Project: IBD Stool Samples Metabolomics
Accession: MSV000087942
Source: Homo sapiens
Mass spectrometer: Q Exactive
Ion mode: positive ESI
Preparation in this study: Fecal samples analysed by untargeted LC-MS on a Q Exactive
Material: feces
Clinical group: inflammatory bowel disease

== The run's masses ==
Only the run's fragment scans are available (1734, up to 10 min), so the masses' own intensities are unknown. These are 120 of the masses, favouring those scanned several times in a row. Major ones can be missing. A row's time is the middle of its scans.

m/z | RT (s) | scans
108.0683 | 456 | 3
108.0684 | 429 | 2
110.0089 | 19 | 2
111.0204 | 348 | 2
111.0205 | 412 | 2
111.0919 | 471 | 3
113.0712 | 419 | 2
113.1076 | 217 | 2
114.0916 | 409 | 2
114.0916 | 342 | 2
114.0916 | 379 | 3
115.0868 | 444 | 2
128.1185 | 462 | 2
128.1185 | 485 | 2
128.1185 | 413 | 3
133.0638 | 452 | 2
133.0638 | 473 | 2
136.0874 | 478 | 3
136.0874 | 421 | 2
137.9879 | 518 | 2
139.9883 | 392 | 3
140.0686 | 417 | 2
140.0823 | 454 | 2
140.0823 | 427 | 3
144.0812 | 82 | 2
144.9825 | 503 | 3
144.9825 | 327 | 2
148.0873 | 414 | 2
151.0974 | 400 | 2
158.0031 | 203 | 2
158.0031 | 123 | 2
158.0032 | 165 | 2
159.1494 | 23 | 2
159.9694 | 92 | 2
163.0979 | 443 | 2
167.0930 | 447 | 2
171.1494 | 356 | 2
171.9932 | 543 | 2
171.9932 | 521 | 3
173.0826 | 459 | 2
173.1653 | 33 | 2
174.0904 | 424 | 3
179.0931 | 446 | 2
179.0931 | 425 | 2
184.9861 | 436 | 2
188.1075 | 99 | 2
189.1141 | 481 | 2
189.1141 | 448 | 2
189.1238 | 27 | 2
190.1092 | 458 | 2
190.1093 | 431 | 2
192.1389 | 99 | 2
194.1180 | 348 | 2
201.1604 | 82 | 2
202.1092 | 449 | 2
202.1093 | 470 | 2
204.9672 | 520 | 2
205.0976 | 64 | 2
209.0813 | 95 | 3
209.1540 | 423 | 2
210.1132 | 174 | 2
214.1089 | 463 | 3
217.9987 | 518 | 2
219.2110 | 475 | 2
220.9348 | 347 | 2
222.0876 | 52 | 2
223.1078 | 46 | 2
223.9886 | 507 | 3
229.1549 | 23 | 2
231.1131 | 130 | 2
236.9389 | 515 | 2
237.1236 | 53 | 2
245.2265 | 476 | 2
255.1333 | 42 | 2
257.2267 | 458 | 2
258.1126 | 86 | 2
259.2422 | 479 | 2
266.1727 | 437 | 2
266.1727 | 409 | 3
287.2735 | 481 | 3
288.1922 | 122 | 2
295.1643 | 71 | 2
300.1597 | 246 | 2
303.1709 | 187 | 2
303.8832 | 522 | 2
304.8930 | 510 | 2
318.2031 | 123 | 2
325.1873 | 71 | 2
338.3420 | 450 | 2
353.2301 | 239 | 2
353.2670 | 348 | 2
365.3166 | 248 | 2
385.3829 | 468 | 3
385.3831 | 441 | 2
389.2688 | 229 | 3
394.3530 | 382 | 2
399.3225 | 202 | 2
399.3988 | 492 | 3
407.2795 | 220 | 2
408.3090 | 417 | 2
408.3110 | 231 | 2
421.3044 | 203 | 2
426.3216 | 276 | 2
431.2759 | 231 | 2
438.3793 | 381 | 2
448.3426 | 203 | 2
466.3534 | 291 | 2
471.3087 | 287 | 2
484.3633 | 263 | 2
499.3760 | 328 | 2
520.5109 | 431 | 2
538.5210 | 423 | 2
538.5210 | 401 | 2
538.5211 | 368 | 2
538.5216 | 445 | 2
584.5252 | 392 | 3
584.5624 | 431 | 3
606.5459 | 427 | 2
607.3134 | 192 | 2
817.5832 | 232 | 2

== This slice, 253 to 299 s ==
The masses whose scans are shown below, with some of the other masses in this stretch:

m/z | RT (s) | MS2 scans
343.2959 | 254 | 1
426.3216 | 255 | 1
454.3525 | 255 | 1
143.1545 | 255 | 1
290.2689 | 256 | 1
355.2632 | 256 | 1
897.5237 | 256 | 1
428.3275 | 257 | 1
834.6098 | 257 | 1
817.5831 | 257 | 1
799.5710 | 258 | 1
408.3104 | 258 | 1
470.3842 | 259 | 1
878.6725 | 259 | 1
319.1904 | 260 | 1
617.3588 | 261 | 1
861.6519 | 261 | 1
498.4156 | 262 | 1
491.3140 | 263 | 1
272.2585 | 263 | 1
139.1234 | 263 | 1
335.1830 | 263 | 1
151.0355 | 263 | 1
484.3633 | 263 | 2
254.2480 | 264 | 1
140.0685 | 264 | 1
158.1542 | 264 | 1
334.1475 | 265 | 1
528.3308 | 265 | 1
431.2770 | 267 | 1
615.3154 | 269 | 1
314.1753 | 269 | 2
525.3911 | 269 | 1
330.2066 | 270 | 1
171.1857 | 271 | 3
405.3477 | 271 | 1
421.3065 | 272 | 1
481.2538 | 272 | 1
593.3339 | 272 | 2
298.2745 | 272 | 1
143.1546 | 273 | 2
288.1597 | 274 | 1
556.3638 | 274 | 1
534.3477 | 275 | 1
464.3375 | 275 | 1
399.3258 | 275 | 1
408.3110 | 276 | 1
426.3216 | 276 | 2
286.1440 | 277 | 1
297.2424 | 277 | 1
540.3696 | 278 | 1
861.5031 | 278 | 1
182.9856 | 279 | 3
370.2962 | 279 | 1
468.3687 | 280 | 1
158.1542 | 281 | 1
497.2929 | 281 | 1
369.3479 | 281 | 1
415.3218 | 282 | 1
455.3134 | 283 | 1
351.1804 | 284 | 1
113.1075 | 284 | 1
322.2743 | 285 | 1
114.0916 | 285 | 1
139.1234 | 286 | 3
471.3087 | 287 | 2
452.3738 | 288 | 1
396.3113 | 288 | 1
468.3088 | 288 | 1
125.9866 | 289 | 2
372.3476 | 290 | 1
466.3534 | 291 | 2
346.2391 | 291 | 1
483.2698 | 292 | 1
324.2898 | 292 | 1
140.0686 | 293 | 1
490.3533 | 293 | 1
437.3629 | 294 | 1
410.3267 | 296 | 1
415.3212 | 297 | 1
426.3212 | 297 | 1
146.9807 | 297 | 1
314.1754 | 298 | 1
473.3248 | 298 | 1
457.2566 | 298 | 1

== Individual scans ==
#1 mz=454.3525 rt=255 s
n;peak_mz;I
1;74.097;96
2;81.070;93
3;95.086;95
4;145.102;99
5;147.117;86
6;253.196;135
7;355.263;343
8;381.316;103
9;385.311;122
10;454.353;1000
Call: Tentative composition C26H48NO5+. A better scan would help confirm this.

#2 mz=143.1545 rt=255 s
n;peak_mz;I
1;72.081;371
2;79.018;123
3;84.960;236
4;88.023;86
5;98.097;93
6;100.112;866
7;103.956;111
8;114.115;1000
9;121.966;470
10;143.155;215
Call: Ion C8H19N2+, likely [M+H]+ of C8H18N2; structure open. Estimated probability 0.80.

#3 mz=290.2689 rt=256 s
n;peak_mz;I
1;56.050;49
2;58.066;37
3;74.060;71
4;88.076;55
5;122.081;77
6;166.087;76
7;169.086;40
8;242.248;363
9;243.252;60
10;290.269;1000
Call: Ion C16H36NO3+, likely [M+H]+ of C16H35NO3; structure open. Estimated probability 0.87. Likely class: Organonitrogen compounds.
Chance of each structure for C16H35NO3 [M+H]+:
N,N-bis(2-hydroxyethyl)dodecan-1-amine oxide, CCCCCCCCCCCC[N+]([O-])(CCO)CCO (0.49)
something else (0.51)

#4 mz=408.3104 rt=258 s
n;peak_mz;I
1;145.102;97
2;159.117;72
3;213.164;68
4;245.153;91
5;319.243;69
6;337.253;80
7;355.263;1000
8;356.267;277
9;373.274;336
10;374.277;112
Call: Losses from the precursor: H2O + NH3 to 373.274. Tentatively 7alpha-hydroxy-3-oxo-5beta-cholan-24-oate, CC(CCC(=O)O)C1CCC2C3C(O)CC4CC(=O)CCC4(C)C3CCC12C or a related isomer (C24H38O4, [M+NH4]+). Estimated probability 0.67. Likely class: Steroids and steroid derivatives.

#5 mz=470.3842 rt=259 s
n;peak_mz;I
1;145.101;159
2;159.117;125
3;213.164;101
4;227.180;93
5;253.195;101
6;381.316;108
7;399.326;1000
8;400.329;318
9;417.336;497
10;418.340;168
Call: Assigned product ions: 417.336 C27H45O3+, 399.326 C27H43O2+. [M+NH4]+ of C27H48O5; probably Latimerol, CC(CCCC(CO)CO)C1CCC2C3C(O)CC4CC(O)CCC4(C)C3CC(O)C12C or a near isomer. Estimated probability 0.88. Likely class: Steroids and steroid derivatives.
Chance of each structure for C27H48O5 [M+NH4]+:
Latimerol, CC(CCCC(CO)CO)C1CCC2C3C(O)CC4CC(O)CCC4(C)C3CC(O)C12C (0.11)
5beta-Bufol, CC(CCCC(C)(O)CO)C1CCC2C3C(O)CC4CC(O)CCC4(C)C3CC(O)C12C (0.06)
something else (0.83)

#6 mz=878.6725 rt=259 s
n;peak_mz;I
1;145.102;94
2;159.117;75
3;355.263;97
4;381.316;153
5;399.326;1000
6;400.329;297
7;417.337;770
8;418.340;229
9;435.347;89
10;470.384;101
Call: Small ions: 159.117 C12H15+, 145.102 C11H13+. No confident formula. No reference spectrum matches.

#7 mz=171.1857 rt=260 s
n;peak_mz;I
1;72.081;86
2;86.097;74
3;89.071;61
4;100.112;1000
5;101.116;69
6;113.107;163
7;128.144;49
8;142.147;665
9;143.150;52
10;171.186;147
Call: Ion C10H23N2+, likely [M+H]+ of C10H22N2; structure open. Estimated probability 0.88.
Chance of each structure for C10H22N2 [M+H]+:
N,N,N',N'-tetraethylethene-1,2-diamine, CCN(C=CN(CC)CC)CC (0.17)
something else (0.83)

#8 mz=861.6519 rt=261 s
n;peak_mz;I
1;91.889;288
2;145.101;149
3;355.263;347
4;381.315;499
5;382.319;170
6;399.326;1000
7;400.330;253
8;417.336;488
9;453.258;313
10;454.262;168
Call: Small ions: 145.101 C11H13+. No confident formula. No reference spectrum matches.

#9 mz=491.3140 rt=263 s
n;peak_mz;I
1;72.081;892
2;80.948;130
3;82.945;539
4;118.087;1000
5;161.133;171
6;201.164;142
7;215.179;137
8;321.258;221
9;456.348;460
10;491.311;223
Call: Elutes with scan 5, and the two masses fit one molecule, C27H48O5, as [M+NH4]+ there and [M+K]+ here. So this ion is probably C27H48KO5+.

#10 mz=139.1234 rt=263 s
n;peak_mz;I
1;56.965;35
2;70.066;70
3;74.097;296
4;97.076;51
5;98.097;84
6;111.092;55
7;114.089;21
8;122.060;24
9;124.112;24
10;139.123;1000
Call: Losses from the precursor: C2H4 to 111.092, C3H6 to 97.076. Ion C8H15N2+, likely [M+H]+ of C8H14N2; structure open. A better scan would help confirm this. Estimated probability 0.81.

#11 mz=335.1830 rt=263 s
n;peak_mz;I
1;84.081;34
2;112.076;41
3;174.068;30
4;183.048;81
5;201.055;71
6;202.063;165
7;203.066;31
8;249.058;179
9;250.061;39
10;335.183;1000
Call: Small ions: 112.076 C6H10NO+, 84.081 C5H10N+. No confident formula. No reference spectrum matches.

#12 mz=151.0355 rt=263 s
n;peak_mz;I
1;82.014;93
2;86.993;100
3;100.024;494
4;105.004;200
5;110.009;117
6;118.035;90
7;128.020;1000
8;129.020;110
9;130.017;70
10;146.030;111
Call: Reads as magnesium adduct ion (MgC5H7N2O2+). Estimated probability 0.79.

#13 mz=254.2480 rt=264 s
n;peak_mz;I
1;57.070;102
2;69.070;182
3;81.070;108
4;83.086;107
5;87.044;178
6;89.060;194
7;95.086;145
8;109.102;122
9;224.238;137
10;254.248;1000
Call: Losses from the precursor: CH2O to 224.238. Ion formula C16H32NO+; adduct and structure open. Estimated probability 0.92.

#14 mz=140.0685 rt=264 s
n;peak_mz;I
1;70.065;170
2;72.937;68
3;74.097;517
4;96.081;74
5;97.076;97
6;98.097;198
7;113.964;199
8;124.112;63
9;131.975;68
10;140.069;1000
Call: Small ions: 70.065 C4H8N+. No confident formula. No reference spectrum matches.

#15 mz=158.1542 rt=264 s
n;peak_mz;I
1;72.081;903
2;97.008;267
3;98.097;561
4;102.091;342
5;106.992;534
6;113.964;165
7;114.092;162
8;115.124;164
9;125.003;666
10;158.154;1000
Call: Losses from the precursor: C4H8 to 102.091. Tentative composition C9H20NO+. Estimated probability 0.69.

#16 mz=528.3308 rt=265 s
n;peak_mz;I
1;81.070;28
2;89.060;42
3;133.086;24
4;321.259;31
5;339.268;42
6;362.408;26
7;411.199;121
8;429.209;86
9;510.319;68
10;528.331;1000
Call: Tentative composition C31H46NO6+. A better scan would help confirm this.

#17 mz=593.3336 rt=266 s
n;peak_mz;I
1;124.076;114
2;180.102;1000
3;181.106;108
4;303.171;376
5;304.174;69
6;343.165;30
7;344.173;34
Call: Tentatively Urobilinogen, CCC1=C(C)C(Cc2[nH]c(Cc3[nH]c(CC4NC(=O)C(C)=C4CC)c(C)c3CCC(=O)O)c(CCC(=O)O)c2C)NC1=O (C33H44N4O6, [M+H]+). Estimated probability 0.65. Likely class: Tetrapyrroles and derivatives.
Chance of each structure for C33H44N4O6 [M+H]+:
Urobilinogen, CCC1=C(C)C(Cc2[nH]c(Cc3[nH]c(CC4NC(=O)C(C)=C4CC)c(C)c3CCC(=O)O)c(CCC(=O)O)c2C)NC1=O (0.65)
CCC1=C(C)C(Cc2[nH]c(Cc3[nH]c(CC4NC(=O)C(CC)=C4C)c(C)c3CCC(=O)O)c(CCC(=O)O)c2C)NC1=O (0.06)
something else (0.29)

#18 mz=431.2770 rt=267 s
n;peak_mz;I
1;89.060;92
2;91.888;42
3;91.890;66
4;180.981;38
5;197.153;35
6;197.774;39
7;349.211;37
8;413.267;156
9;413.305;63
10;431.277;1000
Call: Losses from the precursor: H2O to 413.267. Tentative composition C24H40NaO5+.

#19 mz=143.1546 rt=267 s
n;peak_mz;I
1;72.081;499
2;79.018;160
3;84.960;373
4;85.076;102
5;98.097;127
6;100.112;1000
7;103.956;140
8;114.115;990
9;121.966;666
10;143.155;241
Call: Losses from the precursor: C2H7N to 98.097. Ion C8H19N2+, likely [M+H]+ of C8H18N2; structure open. Estimated probability 0.81.

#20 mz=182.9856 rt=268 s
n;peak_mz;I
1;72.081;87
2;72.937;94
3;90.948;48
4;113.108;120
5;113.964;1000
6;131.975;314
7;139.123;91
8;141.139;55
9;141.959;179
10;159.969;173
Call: Reads as inorganic or metal-containing ion. Estimated probability 0.80.

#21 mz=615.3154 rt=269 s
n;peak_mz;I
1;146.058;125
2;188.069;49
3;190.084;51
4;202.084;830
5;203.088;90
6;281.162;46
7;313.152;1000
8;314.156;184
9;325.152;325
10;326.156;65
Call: Appears at about the same time as scan 17, and the two masses fit one molecule, C33H44N4O6, as [M+H]+ there and [M+Na]+ here. Likely Urobilinogen, CCC1=C(C)C(Cc2[nH]c(Cc3[nH]c(CC4NC(=O)C(C)=C4CC)c(C)c3CCC(=O)O)c(CCC(=O)O)c2C)NC1=O (C33H44N4O6, [M+Na]+). Estimated probability 0.73. Likely class: Tetrapyrroles and derivatives.
Chance of each structure for C33H44N4O6 [M+Na]+:
Urobilinogen, CCC1=C(C)C(Cc2[nH]c(Cc3[nH]c(CC4NC(=O)C(C)=C4CC)c(C)c3CCC(=O)O)c(CCC(=O)O)c2C)NC1=O (0.73)
CCC1=C(C)C(Cc2[nH]c(Cc3[nH]c(CC4NC(=O)C(CC)=C4C)c(C)c3CCC(=O)O)c(CCC(=O)O)c2C)NC1=O (0.08)
something else (0.19)

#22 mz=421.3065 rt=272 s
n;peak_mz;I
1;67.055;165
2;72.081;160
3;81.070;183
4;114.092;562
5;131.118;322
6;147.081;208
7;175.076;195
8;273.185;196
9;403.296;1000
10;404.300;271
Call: Ion C24H41N2O4+, likely [M+H]+ of C24H40N2O4; structure open. Estimated probability 0.81.

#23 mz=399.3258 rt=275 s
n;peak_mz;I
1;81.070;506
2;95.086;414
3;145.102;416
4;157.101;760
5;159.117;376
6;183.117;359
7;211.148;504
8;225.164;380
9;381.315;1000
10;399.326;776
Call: Assigned product ions: 381.315 C27H41O+, 157.101 C12H13+, 81.070 C6H9+. Ion formula C27H43O2+; adduct and structure open. Estimated probability 0.99. Likely class: Steroids and steroid derivatives.

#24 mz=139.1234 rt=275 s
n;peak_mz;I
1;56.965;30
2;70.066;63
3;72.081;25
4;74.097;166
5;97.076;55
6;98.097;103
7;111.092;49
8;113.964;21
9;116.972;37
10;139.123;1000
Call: Losses from the precursor: C2H4 to 111.092, C3H6 to 97.076. Tentative composition C8H15N2+. A better scan would help confirm this. Estimated probability 0.87.

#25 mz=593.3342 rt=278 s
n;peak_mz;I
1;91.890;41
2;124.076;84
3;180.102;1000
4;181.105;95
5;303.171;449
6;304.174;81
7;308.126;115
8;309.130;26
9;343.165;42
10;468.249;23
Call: Comes out with scan 21, and the two masses fit one molecule, C33H44N4O6, as [M+Na]+ there and [M+H]+ here. Tentatively Urobilinogen, CCC1=C(C)C(Cc2[nH]c(Cc3[nH]c(CC4NC(=O)C(C)=C4CC)c(C)c3CCC(=O)O)c(CCC(=O)O)c2C)NC1=O (C33H44N4O6, [M+H]+). Estimated probability 0.63. Likely class: Tetrapyrroles and derivatives.
Chance of each structure for C33H44N4O6 [M+H]+:
Urobilinogen, CCC1=C(C)C(Cc2[nH]c(Cc3[nH]c(CC4NC(=O)C(C)=C4CC)c(C)c3CCC(=O)O)c(CCC(=O)O)c2C)NC1=O (0.63)
CCC1=C(C)C(Cc2[nH]c(Cc3[nH]c(CC4NC(=O)C(CC)=C4C)c(C)c3CCC(=O)O)c(CCC(=O)O)c2C)NC1=O (0.06)
something else (0.31)

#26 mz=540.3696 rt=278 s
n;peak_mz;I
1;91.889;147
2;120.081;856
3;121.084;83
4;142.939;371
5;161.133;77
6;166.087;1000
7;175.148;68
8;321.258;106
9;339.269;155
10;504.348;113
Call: Ion C33H50NO5+, likely [M+H]+ of C33H49NO5; structure open. Estimated probability 0.95. Likely class: Steroids and steroid derivatives.

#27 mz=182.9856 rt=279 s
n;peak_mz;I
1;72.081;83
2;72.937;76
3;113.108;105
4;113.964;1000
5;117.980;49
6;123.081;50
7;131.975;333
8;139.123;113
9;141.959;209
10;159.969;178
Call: Reads as inorganic or metal-containing ion. Estimated probability 0.80.

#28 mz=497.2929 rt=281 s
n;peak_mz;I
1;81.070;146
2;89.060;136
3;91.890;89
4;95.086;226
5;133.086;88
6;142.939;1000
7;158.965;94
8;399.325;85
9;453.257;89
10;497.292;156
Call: Small ions: 133.086 C6H13O3+, 95.086 C7H11+, 89.060 C4H9O2+, 81.070 C6H9+. No confident formula. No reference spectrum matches.

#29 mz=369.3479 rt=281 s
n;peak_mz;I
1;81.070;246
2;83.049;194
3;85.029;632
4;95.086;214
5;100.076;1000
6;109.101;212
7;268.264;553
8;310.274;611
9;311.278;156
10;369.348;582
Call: Ion formula C22H45N2O2+; adduct and structure open. Estimated probability 0.96.

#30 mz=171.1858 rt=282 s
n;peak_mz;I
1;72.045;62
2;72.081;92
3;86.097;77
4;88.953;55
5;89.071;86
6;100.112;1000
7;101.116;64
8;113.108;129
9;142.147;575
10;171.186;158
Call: Ion C10H23N2+, likely [M+H]+ of C10H22N2; structure open. Estimated probability 0.89.
Chance of each structure for C10H22N2 [M+H]+:
N,N,N',N'-tetraethylethene-1,2-diamine, CCN(C=CN(CC)CC)CC (0.17)
something else (0.83)

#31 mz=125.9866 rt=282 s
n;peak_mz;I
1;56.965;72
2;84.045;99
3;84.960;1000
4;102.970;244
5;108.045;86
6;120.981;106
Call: Reads as calcium adduct ion (CaC3H4NO2+). Estimated probability 0.65.

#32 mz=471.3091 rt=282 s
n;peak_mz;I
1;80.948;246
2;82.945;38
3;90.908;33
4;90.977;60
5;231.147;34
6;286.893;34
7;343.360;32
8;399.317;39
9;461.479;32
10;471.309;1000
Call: Tentative composition C29H43O5+. A better scan would help confirm this.

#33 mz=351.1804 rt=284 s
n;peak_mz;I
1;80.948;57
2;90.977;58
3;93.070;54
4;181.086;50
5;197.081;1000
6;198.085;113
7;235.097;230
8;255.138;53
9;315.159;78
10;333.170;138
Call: Ion C19H27O6+, likely [M+H]+ of C19H26O6; structure open. Estimated probability 0.81.

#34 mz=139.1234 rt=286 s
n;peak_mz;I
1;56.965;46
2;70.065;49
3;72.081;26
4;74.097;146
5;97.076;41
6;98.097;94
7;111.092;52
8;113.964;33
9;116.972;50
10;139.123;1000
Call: Losses from the precursor: C2H4 to 111.092, C3H6 to 97.076. Tentative composition C8H15N2+. A better scan would help confirm this. Estimated probability 0.86.

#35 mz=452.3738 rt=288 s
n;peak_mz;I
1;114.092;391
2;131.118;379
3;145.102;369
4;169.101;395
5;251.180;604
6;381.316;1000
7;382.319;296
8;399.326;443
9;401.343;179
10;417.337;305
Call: Fragment formulas: 399.326 C27H43O2+, 381.316 C27H41O+. Ion formula C27H50NO4+; adduct and structure open. Estimated probability 0.93. Likely class: Steroids and steroid derivatives.

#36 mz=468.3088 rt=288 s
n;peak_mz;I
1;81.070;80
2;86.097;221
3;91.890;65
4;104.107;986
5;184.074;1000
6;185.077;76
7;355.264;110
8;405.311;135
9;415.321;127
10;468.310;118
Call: [M+H]+ of LPC 14:0, C22H46NO7P (rule-based lipid annotation).

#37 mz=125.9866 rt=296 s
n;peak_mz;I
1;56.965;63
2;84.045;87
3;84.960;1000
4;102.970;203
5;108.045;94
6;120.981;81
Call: Reads as calcium adduct ion (CaC3H4NO2+). Estimated probability 0.65.

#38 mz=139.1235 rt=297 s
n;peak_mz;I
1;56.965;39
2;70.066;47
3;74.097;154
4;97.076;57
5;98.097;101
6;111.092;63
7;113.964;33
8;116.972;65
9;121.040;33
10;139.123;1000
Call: Losses from the precursor: C2H4 to 111.092, C3H6 to 97.076. Tentative composition C8H15N2+. A better scan would help confirm this. Estimated probability 0.84.

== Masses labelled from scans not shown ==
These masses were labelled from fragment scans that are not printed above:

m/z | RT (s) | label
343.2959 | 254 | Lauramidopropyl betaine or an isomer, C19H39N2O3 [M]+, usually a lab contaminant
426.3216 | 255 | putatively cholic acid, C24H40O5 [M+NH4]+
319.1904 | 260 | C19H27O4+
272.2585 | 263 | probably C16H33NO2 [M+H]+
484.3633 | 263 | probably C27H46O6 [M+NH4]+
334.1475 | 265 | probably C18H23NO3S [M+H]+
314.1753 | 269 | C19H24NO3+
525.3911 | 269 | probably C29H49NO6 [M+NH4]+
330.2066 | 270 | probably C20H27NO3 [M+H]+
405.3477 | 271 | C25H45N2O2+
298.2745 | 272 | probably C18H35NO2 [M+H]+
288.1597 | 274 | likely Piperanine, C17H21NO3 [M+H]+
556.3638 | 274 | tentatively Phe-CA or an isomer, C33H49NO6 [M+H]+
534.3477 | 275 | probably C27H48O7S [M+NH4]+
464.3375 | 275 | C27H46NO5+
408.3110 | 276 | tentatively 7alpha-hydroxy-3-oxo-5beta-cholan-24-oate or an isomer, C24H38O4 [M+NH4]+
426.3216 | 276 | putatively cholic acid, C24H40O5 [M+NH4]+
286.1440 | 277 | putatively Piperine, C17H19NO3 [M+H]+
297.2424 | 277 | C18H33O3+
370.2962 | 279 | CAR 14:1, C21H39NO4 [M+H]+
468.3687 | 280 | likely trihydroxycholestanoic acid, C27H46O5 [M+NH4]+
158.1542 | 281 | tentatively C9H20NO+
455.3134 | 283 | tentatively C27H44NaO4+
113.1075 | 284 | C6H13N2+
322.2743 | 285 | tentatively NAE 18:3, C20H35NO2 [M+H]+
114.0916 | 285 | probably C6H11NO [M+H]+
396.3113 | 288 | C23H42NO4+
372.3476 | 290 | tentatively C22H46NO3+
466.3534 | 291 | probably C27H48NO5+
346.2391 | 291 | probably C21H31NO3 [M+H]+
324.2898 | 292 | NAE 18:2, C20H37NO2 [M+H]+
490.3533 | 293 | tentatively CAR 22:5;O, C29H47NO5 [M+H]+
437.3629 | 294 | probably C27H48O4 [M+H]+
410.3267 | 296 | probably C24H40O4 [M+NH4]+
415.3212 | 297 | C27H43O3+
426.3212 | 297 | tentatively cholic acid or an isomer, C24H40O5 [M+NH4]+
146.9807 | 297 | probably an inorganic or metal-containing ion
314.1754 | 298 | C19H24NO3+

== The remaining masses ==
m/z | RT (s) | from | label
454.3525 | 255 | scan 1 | tentatively C26H48NO5+
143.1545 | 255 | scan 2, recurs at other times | probably C8H18N2 [M+H]+ (perhaps background, or a peak's tail)
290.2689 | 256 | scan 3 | probably C16H35NO3 [M+H]+
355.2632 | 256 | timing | probably [M+H-2H2O]+ of the molecule that gives 408.3104 (tentatively 7alpha-hydroxy-3-oxo-5beta-cholan-24-oate or an isomer)
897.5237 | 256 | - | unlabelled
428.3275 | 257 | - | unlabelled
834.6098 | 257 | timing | probably [2M+NH4]+ of the molecule that gives 426.3216 (putatively cholic acid)
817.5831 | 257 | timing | probably [2M+H]+ of the molecule that gives 426.3216 (putatively cholic acid)
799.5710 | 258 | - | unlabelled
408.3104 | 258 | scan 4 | tentatively 7alpha-hydroxy-3-oxo-5beta-cholan-24-oate or an isomer, C24H38O4 [M+NH4]+
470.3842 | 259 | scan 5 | likely Latimerol or an isomer, C27H48O5 [M+NH4]+
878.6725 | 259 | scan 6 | unlabelled
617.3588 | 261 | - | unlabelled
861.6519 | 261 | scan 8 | unlabelled
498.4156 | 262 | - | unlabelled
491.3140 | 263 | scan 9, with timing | probably [M+K]+ of the molecule that gives 470.3842 (likely Latimerol or an isomer)
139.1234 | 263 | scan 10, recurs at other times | probably C8H14N2 [M+H]+ (perhaps background, or a peak's tail)
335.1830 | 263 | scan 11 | unlabelled
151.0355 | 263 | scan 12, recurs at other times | probably a magnesium adduct ion (perhaps background, or a peak's tail)
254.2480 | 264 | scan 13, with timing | probably [M+H-H2O]+ of the molecule that gives 272.2585 (C16H33NO2)
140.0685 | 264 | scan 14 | unlabelled
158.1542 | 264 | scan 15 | tentatively C9H20NO+
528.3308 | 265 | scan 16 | tentatively C31H46NO6+
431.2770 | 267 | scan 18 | tentatively C24H40NaO5+
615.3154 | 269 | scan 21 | likely Urobilinogen, C33H44N4O6 [M+Na]+
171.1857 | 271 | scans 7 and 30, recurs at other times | probably C10H22N2 [M+H]+ (perhaps background, or a peak's tail)
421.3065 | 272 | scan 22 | probably C24H40N2O4 [M+H]+
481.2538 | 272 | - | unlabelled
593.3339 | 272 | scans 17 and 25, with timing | probably [M+H]+ of the molecule that gives 615.3154 (likely Urobilinogen)
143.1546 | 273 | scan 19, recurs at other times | probably C8H18N2 [M+H]+ (perhaps background, or a peak's tail)
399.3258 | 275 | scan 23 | C27H43O2+
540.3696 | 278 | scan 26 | probably C33H49NO5 [M+H]+
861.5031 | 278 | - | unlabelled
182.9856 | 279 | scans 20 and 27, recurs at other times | probably an inorganic or metal-containing ion (perhaps background, or a peak's tail)
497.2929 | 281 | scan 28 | unlabelled
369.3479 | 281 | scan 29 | C22H45N2O2+
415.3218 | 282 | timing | probably [M+H-2H2O]+ of the molecule that gives 468.3687 (likely trihydroxycholestanoic acid)
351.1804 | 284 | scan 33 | probably C19H26O6 [M+H]+
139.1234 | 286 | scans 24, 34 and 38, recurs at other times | tentatively C8H15N2+ (perhaps background, or a peak's tail)
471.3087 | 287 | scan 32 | tentatively C29H43O5+
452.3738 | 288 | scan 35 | C27H50NO4+
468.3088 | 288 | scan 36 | LPC 14:0, C22H46NO7P [M+H]+
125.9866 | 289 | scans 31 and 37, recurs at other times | probably a calcium adduct ion (perhaps background, or a peak's tail)
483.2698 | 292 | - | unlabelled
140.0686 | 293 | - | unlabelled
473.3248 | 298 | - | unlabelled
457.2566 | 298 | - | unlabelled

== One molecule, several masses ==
- At 255 s, 3 masses probably come from one molecule, putatively cholic acid (C24H40O5): 426.3216 [M+NH4]+, 817.5831 [2M+H]+ and 834.6098 [2M+NH4]+.
- At 258 s, 2 masses probably come from one molecule, tentatively 7alpha-hydroxy-3-oxo-5beta-cholan-24-oate or an isomer (C24H38O4): 408.3104 [M+NH4]+ and 355.2632 [M+H-2H2O]+.
- At 259 s, 2 masses probably come from one molecule, likely Latimerol or an isomer (C27H48O5): 470.3842 [M+NH4]+ and 491.3140 [M+K]+.
- At 263 s, 2 masses probably come from one molecule, C16H33NO2: 272.2585 [M+H]+ and 254.2480 [M+H-H2O]+.
- At 269 s, 2 masses probably come from one molecule, likely Urobilinogen (C33H44N4O6): 615.3154 [M+Na]+ and 593.3339 [M+H]+.
- At 280 s, 2 masses probably come from one molecule, likely trihydroxycholestanoic acid (C27H46O5): 468.3687 [M+NH4]+ and 415.3218 [M+H-2H2O]+.